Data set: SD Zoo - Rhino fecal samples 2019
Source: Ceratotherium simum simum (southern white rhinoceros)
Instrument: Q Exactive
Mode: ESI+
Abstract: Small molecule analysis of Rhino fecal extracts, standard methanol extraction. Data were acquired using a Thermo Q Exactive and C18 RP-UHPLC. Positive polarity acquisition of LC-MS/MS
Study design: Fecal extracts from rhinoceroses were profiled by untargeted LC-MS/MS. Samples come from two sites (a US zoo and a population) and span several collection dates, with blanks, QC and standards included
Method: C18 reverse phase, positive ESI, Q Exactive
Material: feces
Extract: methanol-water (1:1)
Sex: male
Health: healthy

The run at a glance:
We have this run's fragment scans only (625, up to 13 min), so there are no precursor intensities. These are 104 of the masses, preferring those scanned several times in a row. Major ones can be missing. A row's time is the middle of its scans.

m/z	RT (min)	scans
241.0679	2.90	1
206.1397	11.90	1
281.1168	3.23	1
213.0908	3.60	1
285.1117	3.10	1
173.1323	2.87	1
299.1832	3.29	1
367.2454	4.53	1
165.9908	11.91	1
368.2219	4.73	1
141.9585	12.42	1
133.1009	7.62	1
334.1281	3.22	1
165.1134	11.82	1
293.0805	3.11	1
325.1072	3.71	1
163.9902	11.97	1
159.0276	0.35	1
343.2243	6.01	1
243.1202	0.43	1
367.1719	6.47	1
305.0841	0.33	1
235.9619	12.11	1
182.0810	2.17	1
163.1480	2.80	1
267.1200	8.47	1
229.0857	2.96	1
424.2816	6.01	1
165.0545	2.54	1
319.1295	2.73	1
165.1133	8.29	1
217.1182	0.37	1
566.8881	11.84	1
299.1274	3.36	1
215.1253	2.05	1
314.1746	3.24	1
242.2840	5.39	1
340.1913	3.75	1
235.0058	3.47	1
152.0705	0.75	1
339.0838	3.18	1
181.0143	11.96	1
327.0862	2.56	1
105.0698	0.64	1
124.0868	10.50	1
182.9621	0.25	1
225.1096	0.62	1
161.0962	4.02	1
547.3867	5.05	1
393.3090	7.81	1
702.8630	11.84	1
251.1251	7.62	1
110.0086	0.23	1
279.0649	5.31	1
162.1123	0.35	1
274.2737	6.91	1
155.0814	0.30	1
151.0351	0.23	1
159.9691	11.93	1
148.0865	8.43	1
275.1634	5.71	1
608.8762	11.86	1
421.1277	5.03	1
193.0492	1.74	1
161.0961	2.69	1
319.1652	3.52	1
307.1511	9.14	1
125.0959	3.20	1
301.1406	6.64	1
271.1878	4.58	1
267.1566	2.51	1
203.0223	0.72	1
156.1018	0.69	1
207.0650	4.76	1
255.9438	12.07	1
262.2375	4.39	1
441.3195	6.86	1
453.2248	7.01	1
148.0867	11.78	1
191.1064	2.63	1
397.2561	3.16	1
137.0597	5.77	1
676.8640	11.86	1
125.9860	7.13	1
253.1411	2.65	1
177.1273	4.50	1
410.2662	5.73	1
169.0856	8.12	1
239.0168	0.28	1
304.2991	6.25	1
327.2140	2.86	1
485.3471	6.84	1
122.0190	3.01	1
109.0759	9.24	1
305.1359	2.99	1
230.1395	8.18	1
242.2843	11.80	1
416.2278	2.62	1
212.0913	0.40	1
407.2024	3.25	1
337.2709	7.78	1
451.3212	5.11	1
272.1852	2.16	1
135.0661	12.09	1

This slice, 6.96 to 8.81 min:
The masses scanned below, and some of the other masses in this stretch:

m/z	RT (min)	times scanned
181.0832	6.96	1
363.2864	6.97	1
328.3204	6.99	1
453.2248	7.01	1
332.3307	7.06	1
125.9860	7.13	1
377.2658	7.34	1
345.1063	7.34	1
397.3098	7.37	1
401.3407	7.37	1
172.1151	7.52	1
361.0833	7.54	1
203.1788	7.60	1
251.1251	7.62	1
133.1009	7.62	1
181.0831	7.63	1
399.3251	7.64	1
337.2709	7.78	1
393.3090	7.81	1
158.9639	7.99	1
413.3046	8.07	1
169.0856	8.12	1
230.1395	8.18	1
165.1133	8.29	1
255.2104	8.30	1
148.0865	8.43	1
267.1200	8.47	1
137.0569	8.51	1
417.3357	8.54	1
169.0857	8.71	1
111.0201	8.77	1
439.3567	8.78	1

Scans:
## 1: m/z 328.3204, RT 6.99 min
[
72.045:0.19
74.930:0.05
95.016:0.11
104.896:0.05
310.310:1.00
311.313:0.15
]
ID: Likely formula C20H41NO2 ([M+H]+, ion C20H42NO2+). (p = 0.70).
Peaks: 310.310: C20H40NO+ loss of H2O | 72.045: C3H6NO+

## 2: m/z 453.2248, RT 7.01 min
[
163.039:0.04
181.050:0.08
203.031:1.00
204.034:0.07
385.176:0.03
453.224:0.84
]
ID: Likely formula C25H34O6 ([M+Na]+, ion C25H34NaO6+). (p = 0.98).
Ranked candidates for C25H34O6 [M+Na]+: Myrothecisin C, CC(=O)OC1CC=C2C(CCC(C)C2(C)Cc2c(O)cc(CO)c(C=O)c2O)C1(C)C, p=0.16 | Stachybotrysin B, CC(=O)OC1CCC2(C)C(CCC(C)C23Cc2c(O)cc(CO)c(C=O)c2O3)C1(C)C, p=0.09 | Hongoquercin B, CC(=O)OC1CCC2(C)C3Cc4c(cc(C)c(C(=O)O)c4O)OC3(C)CCC2C1(C)C, p=0.05 | something else, p=0.70
Peaks: 453.224: C25H34NaO6+ (precursor) | 203.031: C9H8NaO4+ | 181.050: C9H9O4+

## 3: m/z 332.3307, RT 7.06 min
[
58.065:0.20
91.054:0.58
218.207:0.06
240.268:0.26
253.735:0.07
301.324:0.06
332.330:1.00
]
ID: Composition C23H42N+; not identified further. (p = 1.00). Likely class: Benzene and substituted derivatives.
Peaks: 332.330: C23H42N+ (precursor) | 240.268: C16H34N+ loss of C7H8 | 91.054: C7H7+ | 58.065: C3H8N+

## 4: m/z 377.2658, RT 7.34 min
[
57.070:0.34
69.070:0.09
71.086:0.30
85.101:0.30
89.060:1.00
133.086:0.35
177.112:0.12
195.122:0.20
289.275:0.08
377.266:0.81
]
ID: By mass alone: 133.086 C6H13O3+, 89.060 C4H9O2+, 85.101 C6H13+, 71.086 C5H11+, 69.070 C5H9+. Possible markers: 133.086 (polyethylene glycol unit), 89.060 (polyethylene glycol unit).

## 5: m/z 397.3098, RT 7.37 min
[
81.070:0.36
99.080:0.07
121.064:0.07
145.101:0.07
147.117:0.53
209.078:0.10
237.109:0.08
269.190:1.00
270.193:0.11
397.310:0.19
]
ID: Likely formula C27H40O2 ([M+H]+, ion C27H41O2+). (p = 0.73). Likely class: Steroids and steroid derivatives.
Ranked candidates: CC1=C(CCC(C)C)OC2CC3C4CCC5CC(=O)C=CC5(C)C4CCC3(C)C12 as [M+H]+, p=0.08 | CC(C)CCC1(O)OC2CC3C4CCC5CC(=O)C=CC5(C)C4CCC3(C)C2C1C as [M+H-H2O]+, p=0.08 | something else, p=0.84
Peaks: 397.310: C27H41O2+ (precursor) | 269.190: C19H25O+ loss of C8H16O | 147.117: C11H15+ | 145.101: C11H13+ | 121.064: C8H9O+ | 99.080: C6H11O+ | 81.070: C6H9+

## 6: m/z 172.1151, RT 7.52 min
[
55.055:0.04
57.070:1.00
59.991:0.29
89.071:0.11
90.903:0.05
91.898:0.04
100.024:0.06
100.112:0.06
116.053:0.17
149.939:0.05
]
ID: Likely formula C9H17NS ([M+H]+, ion C9H18NS+). (p = 0.95). Likely class: Isothiocyanates.
Ranked candidates for C9H17NS [M+H]+: 2-isothiocyanato-2,4,4-trimethylpentane, CC(C)(C)CC(C)(C)N=C=S, p=0.10 | CC(C)CCCCCN=C=S (in silico), p=0.05 | 1-isothiocyanato-2,4,4-trimethylpentane, CC(CN=C=S)CC(C)(C)C, p=0.05 | something else, p=0.80
Peaks: 116.053: C5H10NS+ loss of C4H8 | 100.112: C6H14N+ loss of C3H4S | 59.991: CH2NS+ loss of C8H16 | 57.070: C4H9+ loss of C5H9NS | 55.055: C4H7+ loss of C5H11NS

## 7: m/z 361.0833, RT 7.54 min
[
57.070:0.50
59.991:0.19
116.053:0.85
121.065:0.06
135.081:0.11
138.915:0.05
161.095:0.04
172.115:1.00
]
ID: By mass alone: 135.081 C9H11O+, 121.065 C8H9O+.

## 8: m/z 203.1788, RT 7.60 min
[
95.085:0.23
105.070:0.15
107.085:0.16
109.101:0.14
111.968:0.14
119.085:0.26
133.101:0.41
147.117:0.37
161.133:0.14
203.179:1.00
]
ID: Composition C15H23+; not identified further. (p = 1.00).
Peaks: 203.179: C15H23+ (precursor) | 161.133: C12H17+ loss of C3H6 | 147.117: C11H15+ loss of C4H8 | 133.101: C10H13+ loss of C5H10 | 119.085: C9H11+ loss of C6H12 | 109.101: C8H13+ loss of C7H10 | 107.085: C8H11+ loss of C7H12 | 105.070: C8H9+ loss of C7H14 | 95.085: C7H11+ loss of C8H12

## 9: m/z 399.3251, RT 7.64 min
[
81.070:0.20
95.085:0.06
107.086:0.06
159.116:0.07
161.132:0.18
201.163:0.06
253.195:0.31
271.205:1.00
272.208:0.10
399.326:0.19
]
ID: Likely formula C27H42O2 ([M+H]+, ion C27H43O2+). (p = 0.87). Likely class: Steroids and steroid derivatives.
Ranked candidates: CC1=C(CCC(C)C)OC2CC3C4CC=C5CC(O)CCC5(C)C4CCC3(C)C12 as [M+H]+, p=0.32 | furost-5-en-3beta,22-diol, CC(C)CCC1(O)OC2CC3C4CC=C5CC(O)CCC5(C)C4CCC3(C)C2C1C as [M+H-H2O]+, p=0.05 | something else, p=0.63
Peaks: 399.326: C27H43O2+ (precursor) | 271.205: C19H27O+ loss of C8H16O | 253.195: C19H25+ loss of C8H18O2 | 201.163: C15H21+ loss of C12H22O2 | 161.132: C12H17+ | 159.116: C12H15+ | 107.086: C8H11+ | 95.085: C7H11+ | 81.070: C6H9+

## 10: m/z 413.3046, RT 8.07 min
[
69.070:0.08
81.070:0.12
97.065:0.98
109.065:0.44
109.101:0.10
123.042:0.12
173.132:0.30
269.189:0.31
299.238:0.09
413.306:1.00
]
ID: Composition C27H41O3+; not identified further. (p = 1.00). Likely class: Steroids and steroid derivatives.
Peaks: 413.306: C27H41O3+ (precursor) | 269.189: C19H25O+ loss of C8H16O2 | 173.132: C13H17+ | 109.101: C8H13+ | 109.065: C7H9O+ | 97.065: C6H9O+ | 81.070: C6H9+ | 69.070: C5H9+

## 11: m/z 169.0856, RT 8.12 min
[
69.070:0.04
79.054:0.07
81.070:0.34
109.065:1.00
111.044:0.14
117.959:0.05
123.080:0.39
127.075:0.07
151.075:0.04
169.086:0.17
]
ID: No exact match. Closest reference: 3-hydroxy-4,6-nonadienoic acid, CCC=CC=CC(O)CC(=O)O ([M+H-H2O]+ 153.0910), shifted by +15.9949 (+O). Ion formula C9H13O3+. The scaffold is a hypothesis.
Peaks: 169.086: C9H13O3+ (precursor) | 151.075: C9H11O2+ loss of H2O | 127.075: C7H11O2+ loss of C2H2O | 123.080: C8H11O+ loss of CH2O2 | 111.044: C6H7O2+ loss of C3H6O | 109.065: C7H9O+ loss of C2H4O2 | 81.070: C6H9+ loss of C3H4O3 | 79.054: C6H7+ loss of C3H6O3

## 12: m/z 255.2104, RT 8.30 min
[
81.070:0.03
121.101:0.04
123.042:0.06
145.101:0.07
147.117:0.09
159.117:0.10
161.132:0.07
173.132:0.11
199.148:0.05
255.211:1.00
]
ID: Composition C19H27+; not identified further. (p = 1.00).
Ranked candidates for C19H30O2 [M+H-2H2O]+: CC12CCC3C(CCC4CC(O)CCC43C)C1=CCC2O, p=0.07 | CC12C=CCC1C1C(O)CC3CC(O)CCC3(C)C1CC2, p=0.05 | something else, p=0.88
Peaks: 255.211: C19H27+ (precursor) | 199.148: C15H19+ loss of C4H8 | 173.132: C13H17+ loss of C6H10 | 161.132: C12H17+ loss of C7H10 | 159.117: C12H15+ loss of C7H12 | 147.117: C11H15+ loss of C8H12 | 145.101: C11H13+ loss of C8H14 | 121.101: C9H13+ loss of C10H14 | 81.070: C6H9+ loss of C13H18

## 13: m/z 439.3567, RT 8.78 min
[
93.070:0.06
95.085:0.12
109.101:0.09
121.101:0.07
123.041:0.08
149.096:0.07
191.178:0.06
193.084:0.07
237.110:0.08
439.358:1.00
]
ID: Composition C30H47O2+; not identified further. (p = 0.92).
Peaks: 439.358: C30H47O2+ (precursor) | 149.096: C10H13O+ | 121.101: C9H13+ | 109.101: C8H13+ | 95.085: C7H11+ | 93.070: C7H9+

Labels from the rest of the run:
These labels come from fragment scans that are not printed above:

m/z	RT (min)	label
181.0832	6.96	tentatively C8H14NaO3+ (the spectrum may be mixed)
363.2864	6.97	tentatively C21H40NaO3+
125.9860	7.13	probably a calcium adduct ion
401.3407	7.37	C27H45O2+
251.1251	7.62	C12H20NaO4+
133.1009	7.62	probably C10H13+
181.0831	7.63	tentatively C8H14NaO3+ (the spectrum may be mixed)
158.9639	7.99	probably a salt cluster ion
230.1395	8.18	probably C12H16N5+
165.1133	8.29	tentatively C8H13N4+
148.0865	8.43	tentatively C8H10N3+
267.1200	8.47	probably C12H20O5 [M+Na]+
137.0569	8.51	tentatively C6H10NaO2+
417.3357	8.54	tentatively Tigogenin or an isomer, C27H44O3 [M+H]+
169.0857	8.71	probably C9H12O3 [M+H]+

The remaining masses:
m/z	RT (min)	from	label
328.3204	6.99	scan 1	probably C20H41NO2 [M+H]+
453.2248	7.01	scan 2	probably C25H34O6 [M+Na]+
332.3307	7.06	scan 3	C23H42N+
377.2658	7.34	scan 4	unknown
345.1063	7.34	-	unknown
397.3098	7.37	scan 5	probably C27H40O2 [M+H]+
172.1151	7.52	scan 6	probably C9H17NS [M+H]+
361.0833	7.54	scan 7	unknown
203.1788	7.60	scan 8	C15H23+
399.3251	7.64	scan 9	probably C27H42O2 [M+H]+
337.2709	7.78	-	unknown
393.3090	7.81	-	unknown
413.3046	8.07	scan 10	C27H41O3+
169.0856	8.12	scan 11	C9H13O3+
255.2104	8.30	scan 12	C19H27+
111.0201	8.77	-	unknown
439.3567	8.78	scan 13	C30H47O2+